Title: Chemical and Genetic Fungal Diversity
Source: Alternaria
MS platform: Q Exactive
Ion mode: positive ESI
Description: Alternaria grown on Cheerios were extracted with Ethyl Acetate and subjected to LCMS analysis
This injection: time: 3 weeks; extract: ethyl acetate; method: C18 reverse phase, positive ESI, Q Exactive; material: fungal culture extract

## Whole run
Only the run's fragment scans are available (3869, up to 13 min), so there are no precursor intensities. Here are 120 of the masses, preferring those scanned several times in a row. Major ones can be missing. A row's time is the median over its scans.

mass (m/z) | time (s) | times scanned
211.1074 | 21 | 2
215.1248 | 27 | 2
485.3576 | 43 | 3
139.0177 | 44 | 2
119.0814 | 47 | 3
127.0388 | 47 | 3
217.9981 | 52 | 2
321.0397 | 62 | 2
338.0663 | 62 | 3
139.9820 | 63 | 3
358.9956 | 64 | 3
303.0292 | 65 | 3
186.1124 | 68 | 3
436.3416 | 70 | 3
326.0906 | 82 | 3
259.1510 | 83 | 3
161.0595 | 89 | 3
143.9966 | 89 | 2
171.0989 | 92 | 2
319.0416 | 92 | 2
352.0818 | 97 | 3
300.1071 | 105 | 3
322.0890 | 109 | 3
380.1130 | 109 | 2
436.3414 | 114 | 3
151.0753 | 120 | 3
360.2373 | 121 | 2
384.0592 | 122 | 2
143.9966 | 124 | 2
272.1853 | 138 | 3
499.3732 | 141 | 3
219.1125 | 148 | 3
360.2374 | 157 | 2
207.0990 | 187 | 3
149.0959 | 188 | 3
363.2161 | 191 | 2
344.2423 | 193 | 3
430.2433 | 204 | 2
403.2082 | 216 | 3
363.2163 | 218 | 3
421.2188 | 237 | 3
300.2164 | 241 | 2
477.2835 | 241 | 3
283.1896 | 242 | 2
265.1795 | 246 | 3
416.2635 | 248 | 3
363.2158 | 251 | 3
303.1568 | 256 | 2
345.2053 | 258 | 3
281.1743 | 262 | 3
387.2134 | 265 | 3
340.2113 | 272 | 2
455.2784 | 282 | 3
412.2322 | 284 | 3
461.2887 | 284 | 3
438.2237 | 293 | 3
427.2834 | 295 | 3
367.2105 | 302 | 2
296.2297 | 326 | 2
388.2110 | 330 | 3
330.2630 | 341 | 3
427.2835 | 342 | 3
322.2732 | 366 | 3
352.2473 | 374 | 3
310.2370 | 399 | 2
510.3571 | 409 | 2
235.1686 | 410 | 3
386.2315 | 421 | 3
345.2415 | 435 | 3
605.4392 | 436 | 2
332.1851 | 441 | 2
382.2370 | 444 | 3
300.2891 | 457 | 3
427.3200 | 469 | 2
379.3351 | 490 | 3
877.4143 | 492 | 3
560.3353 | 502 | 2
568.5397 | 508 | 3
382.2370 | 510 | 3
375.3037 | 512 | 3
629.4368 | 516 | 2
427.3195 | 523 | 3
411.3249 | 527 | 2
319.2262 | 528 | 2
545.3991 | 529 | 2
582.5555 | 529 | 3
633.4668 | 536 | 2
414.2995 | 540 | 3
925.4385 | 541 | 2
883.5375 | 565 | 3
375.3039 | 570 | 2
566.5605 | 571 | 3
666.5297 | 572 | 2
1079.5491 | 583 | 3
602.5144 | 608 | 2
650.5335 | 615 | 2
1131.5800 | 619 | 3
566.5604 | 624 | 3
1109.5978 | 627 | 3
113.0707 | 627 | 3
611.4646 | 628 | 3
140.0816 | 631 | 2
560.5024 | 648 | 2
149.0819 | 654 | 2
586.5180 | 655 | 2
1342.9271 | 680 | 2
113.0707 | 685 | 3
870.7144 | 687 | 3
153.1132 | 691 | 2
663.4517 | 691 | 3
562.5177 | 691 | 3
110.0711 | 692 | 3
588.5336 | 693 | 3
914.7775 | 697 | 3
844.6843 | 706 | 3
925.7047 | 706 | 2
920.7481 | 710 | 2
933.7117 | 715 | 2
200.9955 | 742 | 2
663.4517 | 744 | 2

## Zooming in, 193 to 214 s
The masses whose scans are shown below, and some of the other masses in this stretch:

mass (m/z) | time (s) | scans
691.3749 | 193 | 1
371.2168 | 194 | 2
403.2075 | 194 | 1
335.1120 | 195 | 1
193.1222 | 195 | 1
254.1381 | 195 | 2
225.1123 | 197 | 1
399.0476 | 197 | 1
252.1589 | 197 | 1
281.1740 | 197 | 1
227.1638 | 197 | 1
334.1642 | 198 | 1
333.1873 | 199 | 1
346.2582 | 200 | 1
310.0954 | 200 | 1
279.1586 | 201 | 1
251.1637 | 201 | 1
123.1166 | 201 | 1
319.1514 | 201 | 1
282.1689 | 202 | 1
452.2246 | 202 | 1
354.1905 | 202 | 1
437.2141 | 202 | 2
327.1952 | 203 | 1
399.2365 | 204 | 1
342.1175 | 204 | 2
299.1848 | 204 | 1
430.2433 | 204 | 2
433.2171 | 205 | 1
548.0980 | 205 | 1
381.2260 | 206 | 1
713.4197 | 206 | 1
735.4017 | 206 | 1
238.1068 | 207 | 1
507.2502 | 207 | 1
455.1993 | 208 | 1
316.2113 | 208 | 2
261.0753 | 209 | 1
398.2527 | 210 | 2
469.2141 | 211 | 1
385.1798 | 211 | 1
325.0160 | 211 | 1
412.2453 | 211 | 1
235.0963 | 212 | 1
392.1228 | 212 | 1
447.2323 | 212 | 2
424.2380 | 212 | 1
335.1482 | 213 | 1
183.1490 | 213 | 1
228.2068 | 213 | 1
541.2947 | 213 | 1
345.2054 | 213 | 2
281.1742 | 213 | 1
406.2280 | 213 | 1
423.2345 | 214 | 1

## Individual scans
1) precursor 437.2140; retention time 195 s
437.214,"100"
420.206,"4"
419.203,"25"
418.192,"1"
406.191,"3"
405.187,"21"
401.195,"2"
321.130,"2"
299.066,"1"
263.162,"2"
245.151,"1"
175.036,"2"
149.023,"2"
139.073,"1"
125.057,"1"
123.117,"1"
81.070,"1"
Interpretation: Ion formula C21H34NaO8+; adduct and structure open. (p = 0.99).
Peak assignments: m/z 123.117 C9H15+; m/z 125.057 C5H10NaO2+; m/z 139.073 C6H12NaO2+; m/z 149.023 C8H5O3+; m/z 175.036 C8H8NaO3+; m/z 245.151 C14H22NaO2+; m/z 263.162 C14H24NaO3+; m/z 321.130 C15H22NaO6+; m/z 405.187 C20H30NaO7+ (CH4O lost); m/z 419.203 C21H32NaO7+ (H2O lost); m/z 437.214 C21H34NaO8+ precursor

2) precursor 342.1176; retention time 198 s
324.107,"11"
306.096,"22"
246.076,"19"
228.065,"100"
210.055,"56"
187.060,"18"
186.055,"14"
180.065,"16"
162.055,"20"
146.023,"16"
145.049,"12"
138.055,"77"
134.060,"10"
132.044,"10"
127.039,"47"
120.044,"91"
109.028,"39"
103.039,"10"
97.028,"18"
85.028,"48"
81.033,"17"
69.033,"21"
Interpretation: Ion formula C15H20NO8+; adduct and structure open. (p = 1.00). Likely class: Benzene and substituted derivatives.
Peak assignments: m/z 69.033 C4H5O+; m/z 81.033 C5H5O+; m/z 85.028 C4H5O2+; m/z 97.028 C5H5O2+; m/z 103.039 C4H7O3+; m/z 109.028 C6H5O2+; m/z 120.044 C7H6NO+; m/z 127.039 C6H7O3+; m/z 132.044 C8H6NO+; m/z 134.060 C8H8NO+; m/z 138.055 C7H8NO2+; m/z 145.049 C6H9O4+; m/z 162.055 C9H8NO2+; m/z 180.065 C9H10NO3+; m/z 186.055 C11H8NO2+; m/z 187.060 C8H11O5+; m/z 210.055 C13H8NO2+; m/z 228.065 C13H10NO3+; m/z 246.076 C13H12NO4+; m/z 306.096 C15H16NO6+ (2 H2O lost); m/z 324.107 C15H18NO7+ (H2O lost)

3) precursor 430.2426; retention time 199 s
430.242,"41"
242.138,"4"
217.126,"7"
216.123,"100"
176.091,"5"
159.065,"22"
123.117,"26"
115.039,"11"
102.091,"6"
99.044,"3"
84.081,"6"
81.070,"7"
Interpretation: Ion formula C21H36NO8+; adduct and structure open. (p = 0.99). Likely class: Carboxylic acids and derivatives.
Peak assignments: m/z 81.070 C6H9+; m/z 84.081 C5H10N+; m/z 102.091 C5H12NO+; m/z 115.039 C5H7O3+; m/z 123.117 C9H15+; m/z 159.065 C7H11O4+; m/z 176.091 C7H14NO4+; m/z 216.123 C10H18NO4+; m/z 242.138 C12H20NO4+; m/z 430.242 C21H36NO8+ precursor

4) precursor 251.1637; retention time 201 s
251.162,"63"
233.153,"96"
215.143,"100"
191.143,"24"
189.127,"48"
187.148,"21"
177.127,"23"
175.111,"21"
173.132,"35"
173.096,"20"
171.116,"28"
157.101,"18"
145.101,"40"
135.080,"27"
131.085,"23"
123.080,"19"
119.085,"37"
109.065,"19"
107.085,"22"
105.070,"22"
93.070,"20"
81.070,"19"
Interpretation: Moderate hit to 6,7-bis(hydroxymethyl)-4,9a-dimethyl-2,7,8,9-tetrahydro-1H-benzo[7]annulen-3-one, CC1=C2C=C(CO)C(CO)CCC2(C)CCC1=O; C15H22O3 as [M+H]+. The formula is firmer than the structure. Compound class: Organooxygen compounds.
Peak assignments: m/z 81.070 C6H9+; m/z 93.070 C7H9+; m/z 105.070 C8H9+; m/z 107.085 C8H11+; m/z 109.065 C7H9O+; m/z 119.085 C9H11+; m/z 123.080 C8H11O+; m/z 131.085 C10H11+; m/z 135.080 C9H11O+; m/z 145.101 C11H13+; m/z 157.101 C12H13+; m/z 171.116 C13H15+; m/z 173.096 C12H13O+; m/z 173.132 C13H17+ (C2H6O3 lost); m/z 175.111 C12H15O+ (C3H8O2 lost); m/z 187.148 C14H19+ (CH2O2 + H2O lost); m/z 189.127 C13H17O+ (C2H6O2 lost); m/z 191.143 C13H19O+ (C2H4O2 lost); m/z 215.143 C15H19O+ (2 H2O lost); m/z 233.153 C15H21O2+ (H2O lost); m/z 251.162 C15H23O3+ precursor

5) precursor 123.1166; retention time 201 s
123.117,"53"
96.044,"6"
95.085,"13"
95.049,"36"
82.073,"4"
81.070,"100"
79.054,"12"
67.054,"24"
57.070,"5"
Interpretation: Ion formula C9H15+; adduct and structure open. (p = 0.98).
Peak assignments: m/z 57.070 C4H9+ (C5H6 lost); m/z 67.054 C5H7+ (C4H8 lost); m/z 79.054 C6H7+ (C3H8 lost); m/z 81.070 C6H9+ (C3H6 lost); m/z 95.085 C7H11+ (C2H4 lost); m/z 123.117 C9H15+ precursor

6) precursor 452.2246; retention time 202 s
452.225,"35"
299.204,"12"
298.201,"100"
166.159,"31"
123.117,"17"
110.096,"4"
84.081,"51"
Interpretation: [M+Na]+ of C21H35NO8; best candidate, uncertain: COC(=O)CCC(=O)OCCN1C(C)(C)CC(OC(=O)CCC(=O)OC)CC1(C)C. (p = 0.52).
Peak assignments: m/z 84.081 C5H10N+; m/z 123.117 C9H15+; m/z 166.159 C11H20N+; m/z 298.201 C16H28NO4+; m/z 452.225 C21H35NNaO8+ precursor
Chance of each structure for C21H35NO8 [M+Na]+: COC(=O)CCC(=O)OCCN1C(C)(C)CC(OC(=O)CCC(=O)OC)CC1(C)C, p=0.52; none of these, p=0.48

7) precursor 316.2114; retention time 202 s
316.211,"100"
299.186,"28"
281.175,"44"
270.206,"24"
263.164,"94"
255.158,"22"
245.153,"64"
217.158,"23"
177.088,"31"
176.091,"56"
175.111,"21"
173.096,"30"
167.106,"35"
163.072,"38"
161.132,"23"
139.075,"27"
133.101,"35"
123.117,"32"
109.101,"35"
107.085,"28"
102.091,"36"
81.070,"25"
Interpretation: Ion formula C16H30NO5+; adduct and structure open. (p = 0.99).
Peak assignments: m/z 81.070 C6H9+; m/z 107.085 C8H11+; m/z 109.101 C8H13+; m/z 123.117 C9H15+; m/z 133.101 C10H13+; m/z 139.075 C8H11O2+; m/z 161.132 C12H17+; m/z 167.106 C10H15O2+; m/z 173.096 C12H13O+; m/z 176.091 C7H14NO4+; m/z 217.158 C15H21O+; m/z 245.153 C16H21O2+; m/z 255.158 C14H23O4+ (C2H7NO lost); m/z 263.164 C16H23O3+ (2 H2O + NH3 lost); m/z 270.206 C15H28NO3+ (CH2O2 lost); m/z 281.175 C16H25O4+ (H2O + NH3 lost); m/z 316.211 C16H30NO5+ precursor

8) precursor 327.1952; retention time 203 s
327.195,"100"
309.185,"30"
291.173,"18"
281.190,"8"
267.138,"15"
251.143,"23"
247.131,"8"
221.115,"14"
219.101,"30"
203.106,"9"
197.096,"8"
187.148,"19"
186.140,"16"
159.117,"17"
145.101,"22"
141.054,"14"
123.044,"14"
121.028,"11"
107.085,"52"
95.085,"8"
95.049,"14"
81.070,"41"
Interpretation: Ion formula C21H27O3+; adduct and structure open. (p = 1.00). Likely class: Prenol lipids.
Peak assignments: m/z 81.070 C6H9+; m/z 95.049 C6H7O+; m/z 95.085 C7H11+; m/z 107.085 C8H11+; m/z 121.028 C7H5O2+; m/z 123.044 C7H7O2+; m/z 141.054 C7H9O3+; m/z 145.101 C11H13+; m/z 159.117 C12H15+; m/z 186.140 C14H18+•; m/z 187.148 C14H19+; m/z 197.096 C14H13O+; m/z 203.106 C13H15O2+; m/z 219.101 C13H15O3+; m/z 251.143 C18H19O+ (C3H8O2 lost); m/z 267.138 C18H19O2+ (C3H8O lost); m/z 281.190 C20H25O+ (CH2O2 lost); m/z 291.173 C21H23O+ (2 H2O lost); m/z 309.185 C21H25O2+ (H2O lost); m/z 327.195 C21H27O3+ precursor

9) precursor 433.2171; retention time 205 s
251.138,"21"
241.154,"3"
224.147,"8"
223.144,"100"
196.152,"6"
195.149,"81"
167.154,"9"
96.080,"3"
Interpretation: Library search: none. Tentative formulas, best first: C19H33N2O9+, score 0.78. If C19H33N2O9+: peaks explained: 251.138 C13H19N2O3+, 223.144 C12H19N2O2+, 195.149 C11H19N2O+, 167.154 C10H19N2+.

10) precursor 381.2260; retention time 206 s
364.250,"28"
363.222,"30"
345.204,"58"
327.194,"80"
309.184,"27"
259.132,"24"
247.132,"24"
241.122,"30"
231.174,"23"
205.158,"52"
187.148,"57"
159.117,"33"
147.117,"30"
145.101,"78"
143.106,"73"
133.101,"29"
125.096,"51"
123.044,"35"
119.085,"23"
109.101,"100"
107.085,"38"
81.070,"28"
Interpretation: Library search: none. Formula: undetermined. Neutral losses: 2 H2O to 345.204, 3 H2O to 327.194. By mass alone: 159.117 C12H15+, 147.117 C11H15+, 145.101 C11H13+, 143.106 C8H15O2+, 133.101 C10H13+, 125.096 C8H13O+, 123.044 C7H7O2+, 119.085 C9H11+, 109.101 C8H13+, 107.085 C8H11+, 81.070 C6H9+.

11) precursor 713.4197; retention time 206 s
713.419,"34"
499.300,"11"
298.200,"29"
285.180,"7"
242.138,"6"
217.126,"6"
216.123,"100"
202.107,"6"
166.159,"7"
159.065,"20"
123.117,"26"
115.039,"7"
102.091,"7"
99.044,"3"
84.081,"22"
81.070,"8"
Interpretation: Best ion formula, uncertain: C36H61N2O12+. (p = 0.67).
Peak assignments: m/z 81.070 C6H9+; m/z 84.081 C5H10N+; m/z 102.091 C5H12NO+; m/z 115.039 C5H7O3+; m/z 123.117 C9H15+; m/z 159.065 C7H11O4+; m/z 166.159 C11H20N+; m/z 202.107 C9H16NO4+; m/z 216.123 C10H18NO4+; m/z 242.138 C12H20NO4+; m/z 285.180 C14H25N2O4+; m/z 298.200 C16H28NO4+; m/z 499.300 C25H43N2O8+; m/z 713.419 C36H61N2O12+ precursor

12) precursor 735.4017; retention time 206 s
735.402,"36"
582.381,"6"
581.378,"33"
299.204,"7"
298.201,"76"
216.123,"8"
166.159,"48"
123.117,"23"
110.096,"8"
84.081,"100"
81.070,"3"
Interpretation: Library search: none. Formula: undetermined. By mass alone: 166.159 C11H20N+, 123.117 C9H15+, 110.096 C7H12N+, 84.081 C5H10N+. Possible markers: 84.081 (lysine or pipecolate immonium).

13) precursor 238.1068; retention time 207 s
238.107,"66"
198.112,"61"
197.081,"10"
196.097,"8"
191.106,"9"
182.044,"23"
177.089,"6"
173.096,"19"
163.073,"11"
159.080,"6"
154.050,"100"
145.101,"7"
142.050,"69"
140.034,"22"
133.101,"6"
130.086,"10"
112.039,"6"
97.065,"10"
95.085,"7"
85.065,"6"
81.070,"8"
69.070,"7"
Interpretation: Ion formula C12H16NO4+; adduct and structure open. (p = 0.97).
Peak assignments: m/z 69.070 C5H9+; m/z 81.070 C6H9+; m/z 85.065 C5H9O+; m/z 95.085 C7H11+; m/z 97.065 C6H9O+; m/z 112.039 C5H6NO2+; m/z 130.086 C6H12NO2+; m/z 133.101 C10H13+; m/z 140.034 C6H6NO3+ (C6H10O lost); m/z 142.050 C6H8NO3+ (C6H8O lost); m/z 145.101 C11H13+ (CH3NO4 lost); m/z 154.050 C7H8NO3+ (C5H8O lost); m/z 159.080 C11H11O+ (CH5NO3 lost); m/z 182.044 C8H8NO4+ (C4H8 lost); m/z 196.097 C10H14NO3+ (C2H2O lost); m/z 197.081 C10H13O4+ (C2H3N lost); m/z 238.107 C12H16NO4+ precursor

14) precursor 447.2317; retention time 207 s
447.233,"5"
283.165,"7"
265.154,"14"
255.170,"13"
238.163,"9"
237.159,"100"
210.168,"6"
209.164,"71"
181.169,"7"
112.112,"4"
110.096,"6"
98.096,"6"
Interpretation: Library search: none. Tentative formulas, best first: C20H35N2O9+, score 0.31. By mass alone: 110.096 C7H12N+, 98.096 C6H12N+.

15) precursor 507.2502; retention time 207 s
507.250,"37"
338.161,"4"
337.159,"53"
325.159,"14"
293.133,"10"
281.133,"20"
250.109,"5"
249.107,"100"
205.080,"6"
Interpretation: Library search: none. Formula: undetermined.

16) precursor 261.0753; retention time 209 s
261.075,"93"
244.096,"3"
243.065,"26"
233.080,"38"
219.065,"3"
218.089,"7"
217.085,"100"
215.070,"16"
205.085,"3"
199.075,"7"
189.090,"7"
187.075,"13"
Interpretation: Likely formula C14H12O5 ([M+H]+, ion C14H13O5+). (p = 0.90).
Peak assignments: m/z 187.075 C12H11O2+ (C2H2O3 lost); m/z 189.090 C12H13O2+ (C2O3 lost); m/z 199.075 C13H11O2+ (CH2O3 lost); m/z 215.070 C13H11O3+ (CH2O2 lost); m/z 217.085 C13H13O3+ (CO2 lost); m/z 233.080 C13H13O4+ (CO lost); m/z 243.065 C14H11O4+ (H2O lost); m/z 261.075 C14H13O5+ precursor
Chance of each structure: 1-deoxyrubralactone, COc1cc(O)c2c(=O)oc3c(c2c1)C(C)CC3=O as [M+H]+, p=0.19; Alternarienonic acid, COc1cc(O)c(C(=O)O)c(C2=C(C)CC(O)C2=O)c1 as [M+H-H2O]+, p=0.07; none of these, p=0.74

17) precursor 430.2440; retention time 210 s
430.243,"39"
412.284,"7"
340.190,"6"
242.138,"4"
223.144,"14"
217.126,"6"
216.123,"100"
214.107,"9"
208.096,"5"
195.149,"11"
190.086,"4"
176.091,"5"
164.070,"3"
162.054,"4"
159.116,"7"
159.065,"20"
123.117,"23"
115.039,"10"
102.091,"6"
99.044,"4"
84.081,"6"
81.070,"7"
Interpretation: Comes out with scan 6, and the two masses fit one molecule, C21H35NO8, as [M+Na]+ there and [M+H]+ here. Likely COC(=O)CCC(=O)OCCN1C(C)(C)CC(OC(=O)CCC(=O)OC)CC1(C)C (C21H35NO8, [M+H]+). (p = 0.74).
Peak assignments: m/z 81.070 C6H9+; m/z 84.081 C5H10N+ tetrahydropyridinium (piperidine type); m/z 102.091 C5H12NO+; m/z 115.039 C5H7O3+; m/z 123.117 C9H15+; m/z 159.065 C7H11O4+; m/z 159.116 C12H15+; m/z 176.091 C7H14NO4+; m/z 208.096 C11H14NO3+; m/z 214.107 C10H16NO4+; m/z 216.123 C10H18NO4+; m/z 340.190 C21H26NO3+; m/z 430.243 C21H36NO8+ precursor
Chance of each structure for C21H35NO8 [M+H]+: COC(=O)CCC(=O)OCCN1C(C)(C)CC(OC(=O)CCC(=O)OC)CC1(C)C, p=0.74; none of these, p=0.26

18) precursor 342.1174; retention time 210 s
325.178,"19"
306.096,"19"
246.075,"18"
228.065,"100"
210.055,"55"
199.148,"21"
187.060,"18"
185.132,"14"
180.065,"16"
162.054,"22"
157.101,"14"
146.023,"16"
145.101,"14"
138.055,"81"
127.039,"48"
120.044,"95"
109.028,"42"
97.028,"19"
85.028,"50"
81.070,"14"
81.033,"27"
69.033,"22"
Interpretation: Ion formula C15H20NO8+; adduct and structure open. (p = 1.00). Likely class: Benzene and substituted derivatives.
Peak assignments: m/z 69.033 C4H5O+; m/z 81.033 C5H5O+; m/z 81.070 C6H9+; m/z 85.028 C4H5O2+; m/z 97.028 C5H5O2+; m/z 109.028 C6H5O2+; m/z 120.044 C7H6NO+; m/z 127.039 C6H7O3+; m/z 138.055 C7H8NO2+; m/z 145.101 C11H13+; m/z 157.101 C12H13+; m/z 162.054 C9H8NO2+; m/z 180.065 C9H10NO3+; m/z 187.060 C8H11O5+; m/z 210.055 C13H8NO2+; m/z 228.065 C13H10NO3+; m/z 246.075 C13H12NO4+; m/z 306.096 C15H16NO6+ (2 H2O lost)

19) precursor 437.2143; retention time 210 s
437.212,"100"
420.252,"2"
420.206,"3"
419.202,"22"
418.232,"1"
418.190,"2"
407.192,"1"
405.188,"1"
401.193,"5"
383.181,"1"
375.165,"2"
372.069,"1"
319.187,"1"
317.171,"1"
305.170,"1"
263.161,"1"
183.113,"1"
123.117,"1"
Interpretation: Likely formula C21H34O8 ([M+Na]+, ion C21H34NaO8+). (p = 0.94).
Peak assignments: m/z 263.161 C14H24NaO3+; m/z 317.171 C17H26NaO4+; m/z 405.188 C20H30NaO7+ (CH4O lost); m/z 419.202 C21H32NaO7+ (H2O lost); m/z 437.212 C21H34NaO8+ precursor

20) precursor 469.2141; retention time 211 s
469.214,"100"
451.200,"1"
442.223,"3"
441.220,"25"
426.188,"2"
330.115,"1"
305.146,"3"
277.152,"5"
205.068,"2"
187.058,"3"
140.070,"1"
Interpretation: Best ion formula, uncertain: C20H34N2NaO9+. (p = 0.57).
Peak assignments: m/z 187.058 C6H12NaO5+; m/z 205.068 C6H14NaO6+; m/z 277.152 C13H22N2NaO3+; m/z 305.146 C14H22N2NaO4+; m/z 441.220 C19H34N2NaO8+ (CO lost); m/z 469.214 C20H34N2NaO9+ precursor

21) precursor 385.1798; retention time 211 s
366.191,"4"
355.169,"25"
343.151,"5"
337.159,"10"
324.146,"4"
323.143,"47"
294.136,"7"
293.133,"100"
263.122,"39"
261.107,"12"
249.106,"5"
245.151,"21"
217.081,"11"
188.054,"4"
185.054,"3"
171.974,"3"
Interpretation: [M+Na]+ of C13H26N6O6; best candidate, uncertain: COCN(CO)c1nc(N(CO)COC)nc(N(COC)COC)n1. (p = 0.51).
Peak assignments: m/z 217.081 C6H11N5O4+•; m/z 245.151 C12H17N6+; m/z 249.106 C8H14N6NaO2+; m/z 293.133 C10H18N6NaO3+ (C3H8O3 lost); m/z 323.143 C11H20N6NaO4+ (C2H6O2 lost); m/z 337.159 C12H22N6NaO4+ (CH4O2 lost); m/z 355.169 C12H24N6NaO5+ (CH2O lost)
Chance of each structure for C13H26N6O6 [M+Na]+: COCN(CO)c1nc(N(CO)COC)nc(N(COC)COC)n1, p=0.51; COCN(COC)c1nc(N(CO)CO)nc(N(COC)COC)n1, p=0.10; none of these, p=0.39

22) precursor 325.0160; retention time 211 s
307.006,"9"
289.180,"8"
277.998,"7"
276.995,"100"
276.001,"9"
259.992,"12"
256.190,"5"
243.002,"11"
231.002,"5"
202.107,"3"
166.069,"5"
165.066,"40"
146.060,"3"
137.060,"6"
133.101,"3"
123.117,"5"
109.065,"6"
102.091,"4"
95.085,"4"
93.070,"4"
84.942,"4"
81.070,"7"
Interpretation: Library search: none. Formula: undetermined. By mass alone: 123.117 C9H15+, 109.065 C7H9O+, 81.070 C6H9+.

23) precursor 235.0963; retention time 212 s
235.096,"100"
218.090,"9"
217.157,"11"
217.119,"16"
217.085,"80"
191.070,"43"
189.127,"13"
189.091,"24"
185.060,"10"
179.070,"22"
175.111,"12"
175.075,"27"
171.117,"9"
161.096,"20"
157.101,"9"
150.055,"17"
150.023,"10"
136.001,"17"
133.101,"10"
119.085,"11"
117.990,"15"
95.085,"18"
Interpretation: Likely formula C13H14O4 ([M+H]+, ion C13H15O4+). (p = 0.77).
Peak assignments: m/z 95.085 C7H11+; m/z 119.085 C9H11+; m/z 133.101 C10H13+; m/z 157.101 C12H13+ (CH2O4 lost); m/z 161.096 C11H13O+ (C2H2O3 lost); m/z 175.075 C11H11O2+ (C2H4O2 lost); m/z 179.070 C10H11O3+ (C3H4O lost); m/z 185.060 C12H9O2+; m/z 189.091 C12H13O2+ (CH2O2 lost); m/z 191.070 C11H11O3+ (C2H4O lost); m/z 217.085 C13H13O3+ (H2O lost); m/z 235.096 C13H15O4+ precursor

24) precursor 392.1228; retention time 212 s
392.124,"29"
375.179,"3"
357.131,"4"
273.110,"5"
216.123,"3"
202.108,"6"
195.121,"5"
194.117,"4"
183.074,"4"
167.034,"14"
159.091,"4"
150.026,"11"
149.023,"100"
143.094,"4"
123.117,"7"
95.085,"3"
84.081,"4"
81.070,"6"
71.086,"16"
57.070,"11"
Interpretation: Best ion formula, uncertain: C21H18N3O5+. (p = 0.57).
Peak assignments: m/z 57.070 C4H9+; m/z 81.070 C6H9+; m/z 149.023 C8H5O3+; m/z 167.034 C8H7O4+; m/z 392.124 C21H18N3O5+ precursor

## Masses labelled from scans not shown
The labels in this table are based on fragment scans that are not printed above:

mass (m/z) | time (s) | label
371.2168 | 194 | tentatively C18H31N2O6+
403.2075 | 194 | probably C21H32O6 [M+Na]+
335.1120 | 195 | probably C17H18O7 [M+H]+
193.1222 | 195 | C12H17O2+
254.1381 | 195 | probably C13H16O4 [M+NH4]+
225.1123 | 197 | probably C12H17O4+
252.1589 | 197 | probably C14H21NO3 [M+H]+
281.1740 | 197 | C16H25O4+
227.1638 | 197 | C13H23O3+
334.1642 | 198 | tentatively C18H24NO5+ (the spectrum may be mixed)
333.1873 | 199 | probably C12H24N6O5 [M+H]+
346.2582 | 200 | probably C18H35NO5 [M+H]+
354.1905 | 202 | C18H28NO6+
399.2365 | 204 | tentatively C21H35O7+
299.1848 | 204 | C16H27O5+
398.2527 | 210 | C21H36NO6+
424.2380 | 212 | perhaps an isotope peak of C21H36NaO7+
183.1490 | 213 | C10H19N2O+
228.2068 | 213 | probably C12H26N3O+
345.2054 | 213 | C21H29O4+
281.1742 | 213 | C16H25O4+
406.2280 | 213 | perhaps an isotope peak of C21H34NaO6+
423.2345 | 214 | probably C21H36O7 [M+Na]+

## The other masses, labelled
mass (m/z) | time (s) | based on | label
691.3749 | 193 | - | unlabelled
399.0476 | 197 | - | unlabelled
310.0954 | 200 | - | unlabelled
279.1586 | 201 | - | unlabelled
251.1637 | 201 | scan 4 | tentatively 6,7-bis(hydroxymethyl)-4,9a-dimethyl-2,7,8,9-tetrahydro-1H-benzo[7]annulen-3-one or an isomer, C15H22O3 [M+H]+
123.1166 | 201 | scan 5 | C9H15+
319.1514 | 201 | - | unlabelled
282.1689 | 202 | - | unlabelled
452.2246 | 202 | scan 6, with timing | probably [M+Na]+ of the molecule that gives 430.2433 (C21H35NO8), usually a lab contaminant
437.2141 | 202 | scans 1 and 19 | probably C21H34O8 [M+Na]+
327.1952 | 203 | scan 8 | C21H27O3+
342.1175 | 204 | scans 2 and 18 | C15H20NO8+
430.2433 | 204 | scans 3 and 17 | likely COC(=O)CCC(=O)OCCN1C(C)(C)CC(OC(=O)CCC(=O)OC)CC1(C)C, C21H35NO8 [M+H]+, usually a lab contaminant
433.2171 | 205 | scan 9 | unlabelled
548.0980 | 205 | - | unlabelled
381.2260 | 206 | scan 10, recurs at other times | unlabelled (perhaps background, or a peak's tail)
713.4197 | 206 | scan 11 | tentatively C36H61N2O12+
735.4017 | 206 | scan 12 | unlabelled
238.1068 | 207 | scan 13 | C12H16NO4+
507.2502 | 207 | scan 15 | unlabelled
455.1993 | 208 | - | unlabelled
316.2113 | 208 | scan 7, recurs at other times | C16H30NO5+ (perhaps background, or a peak's tail)
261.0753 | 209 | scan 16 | probably C14H12O5 [M+H]+
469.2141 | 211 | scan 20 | tentatively C20H34N2NaO9+
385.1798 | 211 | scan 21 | tentatively COCN(CO)c1nc(N(CO)COC)nc(N(COC)COC)n1, C13H26N6O6 [M+Na]+, usually a lab contaminant
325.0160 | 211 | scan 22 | unlabelled
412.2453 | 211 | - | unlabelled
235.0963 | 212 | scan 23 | probably C13H14O4 [M+H]+
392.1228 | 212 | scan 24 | tentatively C21H18N3O5+
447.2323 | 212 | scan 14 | unlabelled
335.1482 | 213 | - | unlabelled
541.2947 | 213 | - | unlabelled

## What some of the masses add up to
- At 204 s, 2 masses probably come from one molecule, likely COC(=O)CCC(=O)OCCN1C(C)(C)CC(OC(=O)CCC(=O)OC)CC1(C)C (C21H35NO8), usually a lab contaminant: 430.2433 [M+H]+ and 452.2246 [M+Na]+.